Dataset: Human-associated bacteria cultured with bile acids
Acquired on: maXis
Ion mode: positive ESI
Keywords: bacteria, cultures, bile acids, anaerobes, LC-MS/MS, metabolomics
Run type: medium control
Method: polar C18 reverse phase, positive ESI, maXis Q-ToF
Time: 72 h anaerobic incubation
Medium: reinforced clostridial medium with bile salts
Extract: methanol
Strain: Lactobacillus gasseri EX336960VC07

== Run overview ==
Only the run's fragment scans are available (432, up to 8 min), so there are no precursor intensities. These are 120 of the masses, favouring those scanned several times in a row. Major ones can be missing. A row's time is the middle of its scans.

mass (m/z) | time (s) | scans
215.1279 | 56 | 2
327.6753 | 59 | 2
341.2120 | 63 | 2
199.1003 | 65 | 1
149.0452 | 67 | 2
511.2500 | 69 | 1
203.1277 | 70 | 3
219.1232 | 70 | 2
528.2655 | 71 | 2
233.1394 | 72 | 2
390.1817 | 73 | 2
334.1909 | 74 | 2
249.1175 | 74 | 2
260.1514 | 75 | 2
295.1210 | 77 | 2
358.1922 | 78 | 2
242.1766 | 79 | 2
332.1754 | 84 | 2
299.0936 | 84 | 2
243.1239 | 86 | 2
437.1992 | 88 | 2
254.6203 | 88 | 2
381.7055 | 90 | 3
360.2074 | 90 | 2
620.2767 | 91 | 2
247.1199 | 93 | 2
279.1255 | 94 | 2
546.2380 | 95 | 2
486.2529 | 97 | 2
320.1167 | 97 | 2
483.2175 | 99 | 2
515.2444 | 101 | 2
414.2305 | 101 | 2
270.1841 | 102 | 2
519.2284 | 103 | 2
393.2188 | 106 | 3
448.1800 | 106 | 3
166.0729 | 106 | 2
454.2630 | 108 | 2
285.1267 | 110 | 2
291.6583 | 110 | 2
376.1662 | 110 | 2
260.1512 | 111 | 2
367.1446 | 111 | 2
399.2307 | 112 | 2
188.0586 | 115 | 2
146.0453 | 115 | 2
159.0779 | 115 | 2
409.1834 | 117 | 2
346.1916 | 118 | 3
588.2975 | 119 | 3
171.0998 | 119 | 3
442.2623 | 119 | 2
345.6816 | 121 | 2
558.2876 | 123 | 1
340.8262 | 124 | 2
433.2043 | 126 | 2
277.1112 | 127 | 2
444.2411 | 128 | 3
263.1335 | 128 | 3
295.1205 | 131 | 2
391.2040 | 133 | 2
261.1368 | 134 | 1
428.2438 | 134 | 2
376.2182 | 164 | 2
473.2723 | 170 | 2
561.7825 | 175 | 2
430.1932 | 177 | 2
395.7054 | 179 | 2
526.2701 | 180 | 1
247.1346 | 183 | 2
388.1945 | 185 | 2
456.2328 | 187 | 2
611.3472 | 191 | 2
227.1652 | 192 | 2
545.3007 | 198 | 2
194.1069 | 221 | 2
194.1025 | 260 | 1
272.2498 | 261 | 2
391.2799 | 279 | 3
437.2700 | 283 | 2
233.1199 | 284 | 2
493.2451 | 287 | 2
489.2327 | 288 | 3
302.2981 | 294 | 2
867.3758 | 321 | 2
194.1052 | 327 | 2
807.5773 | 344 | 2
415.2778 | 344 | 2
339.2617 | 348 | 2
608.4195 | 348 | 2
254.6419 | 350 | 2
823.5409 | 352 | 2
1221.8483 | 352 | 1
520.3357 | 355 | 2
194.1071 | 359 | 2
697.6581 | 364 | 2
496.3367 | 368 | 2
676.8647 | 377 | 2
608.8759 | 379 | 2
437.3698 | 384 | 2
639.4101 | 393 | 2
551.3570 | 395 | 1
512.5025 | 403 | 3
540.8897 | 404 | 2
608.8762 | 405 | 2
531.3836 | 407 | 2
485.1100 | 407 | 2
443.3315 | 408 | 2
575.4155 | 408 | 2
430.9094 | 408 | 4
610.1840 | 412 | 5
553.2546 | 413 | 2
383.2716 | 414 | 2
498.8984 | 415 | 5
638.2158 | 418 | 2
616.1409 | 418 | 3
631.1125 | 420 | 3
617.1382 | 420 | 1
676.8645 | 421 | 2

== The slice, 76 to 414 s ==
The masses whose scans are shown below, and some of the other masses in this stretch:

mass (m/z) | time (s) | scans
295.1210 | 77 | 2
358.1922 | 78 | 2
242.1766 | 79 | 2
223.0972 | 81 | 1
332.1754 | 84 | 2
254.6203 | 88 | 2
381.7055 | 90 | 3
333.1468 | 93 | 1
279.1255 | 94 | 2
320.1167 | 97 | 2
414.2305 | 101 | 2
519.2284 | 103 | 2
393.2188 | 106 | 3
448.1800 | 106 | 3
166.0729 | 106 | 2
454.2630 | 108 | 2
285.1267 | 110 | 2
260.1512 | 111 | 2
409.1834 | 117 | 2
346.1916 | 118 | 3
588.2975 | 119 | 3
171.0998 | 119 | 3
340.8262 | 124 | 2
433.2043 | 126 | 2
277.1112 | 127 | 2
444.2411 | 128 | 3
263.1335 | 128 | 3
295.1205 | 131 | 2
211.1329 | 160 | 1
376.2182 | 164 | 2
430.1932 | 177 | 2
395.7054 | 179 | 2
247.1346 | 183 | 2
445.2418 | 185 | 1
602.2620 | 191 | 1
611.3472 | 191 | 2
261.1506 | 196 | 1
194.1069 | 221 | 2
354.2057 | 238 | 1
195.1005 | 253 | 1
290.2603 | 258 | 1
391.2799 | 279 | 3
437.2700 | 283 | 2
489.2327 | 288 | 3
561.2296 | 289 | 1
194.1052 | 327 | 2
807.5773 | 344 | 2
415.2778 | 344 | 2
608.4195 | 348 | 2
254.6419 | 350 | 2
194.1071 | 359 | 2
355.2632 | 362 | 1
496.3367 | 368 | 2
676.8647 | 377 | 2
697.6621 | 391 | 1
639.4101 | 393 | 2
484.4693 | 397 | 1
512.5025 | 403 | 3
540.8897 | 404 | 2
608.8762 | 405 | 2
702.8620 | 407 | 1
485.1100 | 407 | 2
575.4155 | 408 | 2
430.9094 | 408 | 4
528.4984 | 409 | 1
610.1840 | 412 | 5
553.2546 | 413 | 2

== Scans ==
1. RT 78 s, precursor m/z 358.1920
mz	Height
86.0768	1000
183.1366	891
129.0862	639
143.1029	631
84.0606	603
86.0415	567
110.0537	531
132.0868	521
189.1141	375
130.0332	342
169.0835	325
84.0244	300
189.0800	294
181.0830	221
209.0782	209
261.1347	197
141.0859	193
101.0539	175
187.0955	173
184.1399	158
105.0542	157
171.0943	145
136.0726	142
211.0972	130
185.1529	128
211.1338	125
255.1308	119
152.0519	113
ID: Fragments with one fitting formula: 105.0542 C4H9O3+. No confident formula. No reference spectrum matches.

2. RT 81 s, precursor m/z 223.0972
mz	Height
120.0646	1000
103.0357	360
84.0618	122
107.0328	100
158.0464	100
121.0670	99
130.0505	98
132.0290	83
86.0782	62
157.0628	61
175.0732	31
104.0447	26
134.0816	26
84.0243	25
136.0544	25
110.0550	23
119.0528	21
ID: No confident formula. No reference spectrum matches.

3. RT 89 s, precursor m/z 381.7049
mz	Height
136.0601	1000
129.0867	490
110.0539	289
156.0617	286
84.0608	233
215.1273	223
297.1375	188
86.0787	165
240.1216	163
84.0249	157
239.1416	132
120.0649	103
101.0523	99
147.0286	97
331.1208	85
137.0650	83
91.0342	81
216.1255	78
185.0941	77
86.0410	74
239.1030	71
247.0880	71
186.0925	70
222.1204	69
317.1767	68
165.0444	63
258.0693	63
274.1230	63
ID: Fragments with one fitting formula: 120.0649 C4H10NO3+. No confident formula. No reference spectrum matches.

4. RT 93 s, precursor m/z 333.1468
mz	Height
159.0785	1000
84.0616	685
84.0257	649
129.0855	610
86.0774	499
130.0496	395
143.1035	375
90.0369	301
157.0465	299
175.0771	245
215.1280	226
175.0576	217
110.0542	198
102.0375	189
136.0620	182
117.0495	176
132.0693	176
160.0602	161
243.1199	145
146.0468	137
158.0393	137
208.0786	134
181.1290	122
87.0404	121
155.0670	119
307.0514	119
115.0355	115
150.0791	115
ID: Fragments with one fitting formula: 130.0496 C5H8NO3+. No confident formula. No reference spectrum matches.

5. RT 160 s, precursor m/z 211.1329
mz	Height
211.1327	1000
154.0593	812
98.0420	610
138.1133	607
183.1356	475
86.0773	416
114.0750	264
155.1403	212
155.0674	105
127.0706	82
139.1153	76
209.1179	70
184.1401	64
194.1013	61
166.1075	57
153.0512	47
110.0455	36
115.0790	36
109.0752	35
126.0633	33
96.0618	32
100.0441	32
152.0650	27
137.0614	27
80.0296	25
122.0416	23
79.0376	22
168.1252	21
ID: Tentative composition C12H19O3+. This ion alone may not settle the call. Some main peaks are unassigned, so the spectrum may be mixed.

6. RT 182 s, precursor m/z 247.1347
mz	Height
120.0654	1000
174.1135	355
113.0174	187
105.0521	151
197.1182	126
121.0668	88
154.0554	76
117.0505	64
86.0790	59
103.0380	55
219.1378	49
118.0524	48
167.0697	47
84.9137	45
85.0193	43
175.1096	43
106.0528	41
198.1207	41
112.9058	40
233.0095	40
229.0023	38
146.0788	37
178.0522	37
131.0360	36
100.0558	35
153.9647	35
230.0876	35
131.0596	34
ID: No confident formula. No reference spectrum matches.

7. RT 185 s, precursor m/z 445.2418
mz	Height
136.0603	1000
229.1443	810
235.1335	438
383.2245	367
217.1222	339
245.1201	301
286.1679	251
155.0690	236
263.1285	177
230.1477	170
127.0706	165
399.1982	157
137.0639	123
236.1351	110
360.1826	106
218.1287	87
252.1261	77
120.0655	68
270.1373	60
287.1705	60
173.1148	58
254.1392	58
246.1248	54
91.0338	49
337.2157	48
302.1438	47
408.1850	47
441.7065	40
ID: Mass differences fit C2H6O to 399.1982. Fragments with one fitting formula: 120.0655 C4H10NO3+. No confident formula. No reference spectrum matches.

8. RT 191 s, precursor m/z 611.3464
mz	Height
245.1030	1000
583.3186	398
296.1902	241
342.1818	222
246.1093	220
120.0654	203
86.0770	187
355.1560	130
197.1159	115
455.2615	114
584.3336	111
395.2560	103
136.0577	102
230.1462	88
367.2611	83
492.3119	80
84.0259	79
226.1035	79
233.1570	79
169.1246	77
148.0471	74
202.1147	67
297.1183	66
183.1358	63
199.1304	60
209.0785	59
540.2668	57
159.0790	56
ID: Mass differences fit HCN to 584.3336. Fragments with one fitting formula: 120.0654 C4H10NO3+. No confident formula. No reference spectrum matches.

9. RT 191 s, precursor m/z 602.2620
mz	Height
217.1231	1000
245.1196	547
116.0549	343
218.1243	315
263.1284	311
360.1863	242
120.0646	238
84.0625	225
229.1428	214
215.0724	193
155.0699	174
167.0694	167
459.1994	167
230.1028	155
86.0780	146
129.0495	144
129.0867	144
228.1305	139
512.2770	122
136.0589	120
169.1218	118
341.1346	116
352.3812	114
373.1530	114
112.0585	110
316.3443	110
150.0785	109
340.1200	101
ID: C29H40N5O7S+; most likely C29H39N5O7S as [M+H]+. No structure assigned. This scan alone may not settle the call. (p = 0.78).
Peaks: m/z 120.0646 C4H10NO3+ | m/z 150.0785 C8H10N2O+• | m/z 155.0699 C8H11O3+ | m/z 167.0694 C9H11O3+ | m/z 169.1218 C10H17O2+ | m/z 217.1231 C14H17O2+ | m/z 228.1305 C5H18N5O5+ | m/z 229.1428 C12H21O4+ | m/z 245.1196 C12H21O3S+ | m/z 341.1346 C15H21N2O7+ | m/z 512.2770 C28H38N3O6+ (loss of CH2N2OS)
Ranked candidates for C29H39N5O7S [M+H]+: CSCCC(NC(=O)C1CCC(=O)N1)C(=O)N1CCCC1C(=O)NC(Cc1ccccc1)C(=O)N1CCCC1C(=O)O (in silico) 16% | something else 84%

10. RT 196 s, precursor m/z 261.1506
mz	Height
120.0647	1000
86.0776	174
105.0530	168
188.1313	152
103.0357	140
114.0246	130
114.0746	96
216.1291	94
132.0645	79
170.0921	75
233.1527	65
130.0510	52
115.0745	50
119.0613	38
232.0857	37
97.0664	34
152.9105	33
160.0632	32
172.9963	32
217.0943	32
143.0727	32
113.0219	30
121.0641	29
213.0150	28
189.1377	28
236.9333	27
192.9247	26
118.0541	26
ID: Fragments with one fitting formula: 120.0647 C4H10NO3+. No confident formula. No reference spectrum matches.

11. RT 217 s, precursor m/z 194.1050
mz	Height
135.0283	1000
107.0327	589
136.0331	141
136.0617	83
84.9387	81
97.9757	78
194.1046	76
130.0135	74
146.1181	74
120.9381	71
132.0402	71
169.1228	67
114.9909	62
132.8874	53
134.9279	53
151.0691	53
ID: Tentative composition C8H12N5O+. This scan alone may not settle the call. Some main peaks are unassigned, so the spectrum may be mixed.

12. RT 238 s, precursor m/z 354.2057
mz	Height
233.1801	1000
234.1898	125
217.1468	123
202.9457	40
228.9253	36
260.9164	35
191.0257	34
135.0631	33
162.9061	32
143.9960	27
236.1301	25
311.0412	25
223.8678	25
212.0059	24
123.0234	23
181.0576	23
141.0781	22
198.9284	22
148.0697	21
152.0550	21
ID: Tentative composition C22H28NO3+. This scan alone may not settle the call. Some main peaks are unassigned, so the spectrum may be mixed.

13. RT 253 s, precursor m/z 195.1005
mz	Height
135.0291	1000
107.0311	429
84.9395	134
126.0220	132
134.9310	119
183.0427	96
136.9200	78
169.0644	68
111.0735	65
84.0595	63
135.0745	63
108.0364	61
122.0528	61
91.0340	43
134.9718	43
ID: Tentative composition C11H15O3+. This scan alone may not settle the call. Some main peaks are unassigned, so the spectrum may be mixed.

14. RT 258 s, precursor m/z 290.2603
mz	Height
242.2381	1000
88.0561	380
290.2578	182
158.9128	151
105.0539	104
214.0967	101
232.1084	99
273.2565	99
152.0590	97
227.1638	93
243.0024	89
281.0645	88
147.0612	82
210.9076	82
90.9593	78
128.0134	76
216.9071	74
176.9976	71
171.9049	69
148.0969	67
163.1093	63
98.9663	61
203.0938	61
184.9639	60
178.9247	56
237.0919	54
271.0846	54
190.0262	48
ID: No confident formula. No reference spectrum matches.

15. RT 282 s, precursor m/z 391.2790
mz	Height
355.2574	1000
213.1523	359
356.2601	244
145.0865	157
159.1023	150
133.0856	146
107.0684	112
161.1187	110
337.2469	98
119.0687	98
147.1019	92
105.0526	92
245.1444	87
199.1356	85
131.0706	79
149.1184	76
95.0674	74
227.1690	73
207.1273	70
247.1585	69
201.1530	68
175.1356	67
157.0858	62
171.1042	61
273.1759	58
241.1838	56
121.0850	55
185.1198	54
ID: Mass differences fit 2 H2O to 355.2574. Fragments with one fitting formula: 159.1023 C8H15O3+, 147.1019 C7H15O3+, 145.0865 C7H13O3+, 131.0706 C6H11O3+, 121.0850 C5H13O3+. No confident formula. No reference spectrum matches.

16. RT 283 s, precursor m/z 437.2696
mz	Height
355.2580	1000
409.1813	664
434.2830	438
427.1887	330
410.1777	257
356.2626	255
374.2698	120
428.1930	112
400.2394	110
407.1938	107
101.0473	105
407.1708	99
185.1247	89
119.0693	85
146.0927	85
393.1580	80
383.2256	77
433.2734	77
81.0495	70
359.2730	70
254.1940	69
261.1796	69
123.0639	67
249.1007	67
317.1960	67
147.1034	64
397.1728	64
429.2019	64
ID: Fragments with one fitting formula: 119.0693 C5H11O3+. No confident formula. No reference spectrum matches.

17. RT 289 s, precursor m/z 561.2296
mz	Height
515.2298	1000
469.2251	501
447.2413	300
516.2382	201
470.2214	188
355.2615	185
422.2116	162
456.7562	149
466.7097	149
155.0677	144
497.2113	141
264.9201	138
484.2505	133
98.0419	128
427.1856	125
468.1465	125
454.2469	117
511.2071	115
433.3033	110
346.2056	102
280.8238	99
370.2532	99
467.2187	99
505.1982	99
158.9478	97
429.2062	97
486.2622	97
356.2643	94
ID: Tentative composition C29H37O11+. This scan alone may not settle the call.

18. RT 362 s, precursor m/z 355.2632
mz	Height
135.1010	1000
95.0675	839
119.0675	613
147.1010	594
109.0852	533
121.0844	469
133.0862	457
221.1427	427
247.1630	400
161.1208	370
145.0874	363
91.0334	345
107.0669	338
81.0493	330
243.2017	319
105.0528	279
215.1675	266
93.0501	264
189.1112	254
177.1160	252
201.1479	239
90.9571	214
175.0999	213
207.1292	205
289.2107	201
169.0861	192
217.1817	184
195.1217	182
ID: The ion is C24H35O2+. This scan alone may not settle the call. Some main peaks are unassigned, so the spectrum may be mixed.

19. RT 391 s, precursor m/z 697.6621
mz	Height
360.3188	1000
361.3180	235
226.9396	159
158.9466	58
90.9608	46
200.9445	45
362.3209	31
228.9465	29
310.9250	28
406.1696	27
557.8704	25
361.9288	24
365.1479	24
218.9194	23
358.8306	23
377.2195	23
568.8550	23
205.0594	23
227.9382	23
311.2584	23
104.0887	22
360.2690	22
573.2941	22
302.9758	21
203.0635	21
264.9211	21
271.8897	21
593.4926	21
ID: Tentative composition C44H86N2NaO2+. This scan alone may not settle the call. Some main peaks are unassigned, so the spectrum may be mixed.

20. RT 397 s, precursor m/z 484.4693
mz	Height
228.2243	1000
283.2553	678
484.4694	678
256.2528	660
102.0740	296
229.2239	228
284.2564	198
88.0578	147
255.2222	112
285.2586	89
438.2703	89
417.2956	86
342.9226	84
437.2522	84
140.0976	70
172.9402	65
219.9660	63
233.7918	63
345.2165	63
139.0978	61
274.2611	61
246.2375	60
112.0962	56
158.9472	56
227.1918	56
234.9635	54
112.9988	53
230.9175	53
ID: The ion is C30H62NO3+. This scan alone may not settle the call. Some main peaks are unassigned, so the spectrum may be mixed.

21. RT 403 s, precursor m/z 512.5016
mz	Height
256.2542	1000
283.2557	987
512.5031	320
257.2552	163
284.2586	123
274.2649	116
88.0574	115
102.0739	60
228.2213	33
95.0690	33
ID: Tentative composition C32H66NO3+. This scan alone may not settle the call. Some main peaks are unassigned, so the spectrum may be mixed.

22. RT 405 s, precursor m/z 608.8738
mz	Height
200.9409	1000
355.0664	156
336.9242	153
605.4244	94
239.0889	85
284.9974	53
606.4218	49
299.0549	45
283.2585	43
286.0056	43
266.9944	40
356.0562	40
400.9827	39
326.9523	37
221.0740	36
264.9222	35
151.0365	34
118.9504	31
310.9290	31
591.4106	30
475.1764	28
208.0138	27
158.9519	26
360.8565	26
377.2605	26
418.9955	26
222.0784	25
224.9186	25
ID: Likely salt cluster ion: C7H9N2O18Na7K+. This scan alone may not settle the call. (p = 0.72)

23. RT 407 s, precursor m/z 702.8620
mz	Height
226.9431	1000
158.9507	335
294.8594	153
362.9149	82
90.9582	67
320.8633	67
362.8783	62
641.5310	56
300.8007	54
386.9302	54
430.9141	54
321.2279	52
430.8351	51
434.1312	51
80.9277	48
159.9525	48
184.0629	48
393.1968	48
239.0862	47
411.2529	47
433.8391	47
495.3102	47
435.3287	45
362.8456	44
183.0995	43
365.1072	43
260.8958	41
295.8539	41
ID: Reads as salt cluster ion. This scan alone may not settle the call. (p = 0.63)

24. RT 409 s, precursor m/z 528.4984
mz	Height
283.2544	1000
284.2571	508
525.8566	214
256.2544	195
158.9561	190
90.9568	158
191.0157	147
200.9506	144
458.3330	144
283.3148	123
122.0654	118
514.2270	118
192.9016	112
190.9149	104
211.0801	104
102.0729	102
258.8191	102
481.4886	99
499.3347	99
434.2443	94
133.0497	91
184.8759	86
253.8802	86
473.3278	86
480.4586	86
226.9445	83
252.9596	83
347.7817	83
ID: Tentative composition C32H66NO4+. Some main peaks are unassigned, so the spectrum may be mixed.

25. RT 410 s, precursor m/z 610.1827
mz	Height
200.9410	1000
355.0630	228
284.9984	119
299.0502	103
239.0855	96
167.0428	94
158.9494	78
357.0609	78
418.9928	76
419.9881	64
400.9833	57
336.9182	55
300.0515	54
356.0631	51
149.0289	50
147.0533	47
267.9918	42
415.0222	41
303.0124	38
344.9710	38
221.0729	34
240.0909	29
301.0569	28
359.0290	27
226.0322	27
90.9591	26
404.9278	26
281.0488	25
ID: Reads as siloxane background ion. This scan alone may not settle the call. (p = 0.93)

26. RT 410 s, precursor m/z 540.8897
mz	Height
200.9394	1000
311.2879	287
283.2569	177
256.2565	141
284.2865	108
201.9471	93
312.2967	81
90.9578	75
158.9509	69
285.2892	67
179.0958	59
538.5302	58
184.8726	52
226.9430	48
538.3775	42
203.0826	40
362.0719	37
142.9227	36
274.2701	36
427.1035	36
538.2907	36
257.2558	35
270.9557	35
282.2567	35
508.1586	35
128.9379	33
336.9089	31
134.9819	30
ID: Reads as inorganic or metal-containing ion. This scan alone may not settle the call. (p = 0.77)

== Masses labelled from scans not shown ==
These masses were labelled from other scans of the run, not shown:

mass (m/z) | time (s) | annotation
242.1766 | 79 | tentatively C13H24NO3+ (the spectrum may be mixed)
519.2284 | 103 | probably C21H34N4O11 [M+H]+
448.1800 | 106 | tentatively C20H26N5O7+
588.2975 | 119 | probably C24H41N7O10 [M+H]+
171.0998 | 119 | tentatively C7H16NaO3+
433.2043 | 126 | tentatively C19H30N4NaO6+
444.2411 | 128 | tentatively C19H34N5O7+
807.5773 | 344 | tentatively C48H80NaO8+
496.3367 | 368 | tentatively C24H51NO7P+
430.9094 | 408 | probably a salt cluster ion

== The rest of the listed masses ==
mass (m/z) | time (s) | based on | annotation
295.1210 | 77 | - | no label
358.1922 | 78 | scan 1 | no label
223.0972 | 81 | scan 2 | no label
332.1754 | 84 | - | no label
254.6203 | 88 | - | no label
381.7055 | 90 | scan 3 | no label
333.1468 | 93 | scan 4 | no label
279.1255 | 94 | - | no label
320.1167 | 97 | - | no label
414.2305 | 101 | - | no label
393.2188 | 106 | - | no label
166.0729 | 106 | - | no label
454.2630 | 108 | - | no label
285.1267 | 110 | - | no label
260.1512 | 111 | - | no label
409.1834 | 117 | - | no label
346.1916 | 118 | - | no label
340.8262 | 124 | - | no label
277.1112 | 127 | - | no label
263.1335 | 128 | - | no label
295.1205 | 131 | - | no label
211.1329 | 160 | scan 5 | tentatively C12H19O3+ (the spectrum may be mixed)
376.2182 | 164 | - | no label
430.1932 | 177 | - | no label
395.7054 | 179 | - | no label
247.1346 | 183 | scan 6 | no label
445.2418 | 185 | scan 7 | no label
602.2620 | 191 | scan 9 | probably C29H39N5O7S [M+H]+
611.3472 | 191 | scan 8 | no label
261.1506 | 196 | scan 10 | no label
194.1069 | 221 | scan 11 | tentatively C8H12N5O+ (the spectrum may be mixed)
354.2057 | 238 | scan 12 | tentatively C22H28NO3+ (the spectrum may be mixed)
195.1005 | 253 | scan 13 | tentatively C11H15O3+ (the spectrum may be mixed)
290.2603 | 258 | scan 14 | no label
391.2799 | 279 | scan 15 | no label
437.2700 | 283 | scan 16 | no label
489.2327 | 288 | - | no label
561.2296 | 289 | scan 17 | tentatively C29H37O11+
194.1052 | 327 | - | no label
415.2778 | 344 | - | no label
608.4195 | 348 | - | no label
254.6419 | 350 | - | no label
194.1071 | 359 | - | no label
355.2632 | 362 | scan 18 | probably C24H35O2+ (the spectrum may be mixed)
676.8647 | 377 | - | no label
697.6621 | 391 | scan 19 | tentatively C44H86N2NaO2+ (the spectrum may be mixed)
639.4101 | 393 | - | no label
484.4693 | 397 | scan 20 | probably C30H62NO3+ (the spectrum may be mixed)
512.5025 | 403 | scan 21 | tentatively C32H66NO3+ (the spectrum may be mixed)
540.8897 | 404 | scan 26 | probably an inorganic or metal-containing ion
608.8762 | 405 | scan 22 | probably a salt cluster ion
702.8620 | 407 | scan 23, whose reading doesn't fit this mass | no label
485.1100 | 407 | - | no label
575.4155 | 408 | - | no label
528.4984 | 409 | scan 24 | tentatively C32H66NO4+ (the spectrum may be mixed)
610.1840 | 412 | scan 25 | probably a siloxane background ion
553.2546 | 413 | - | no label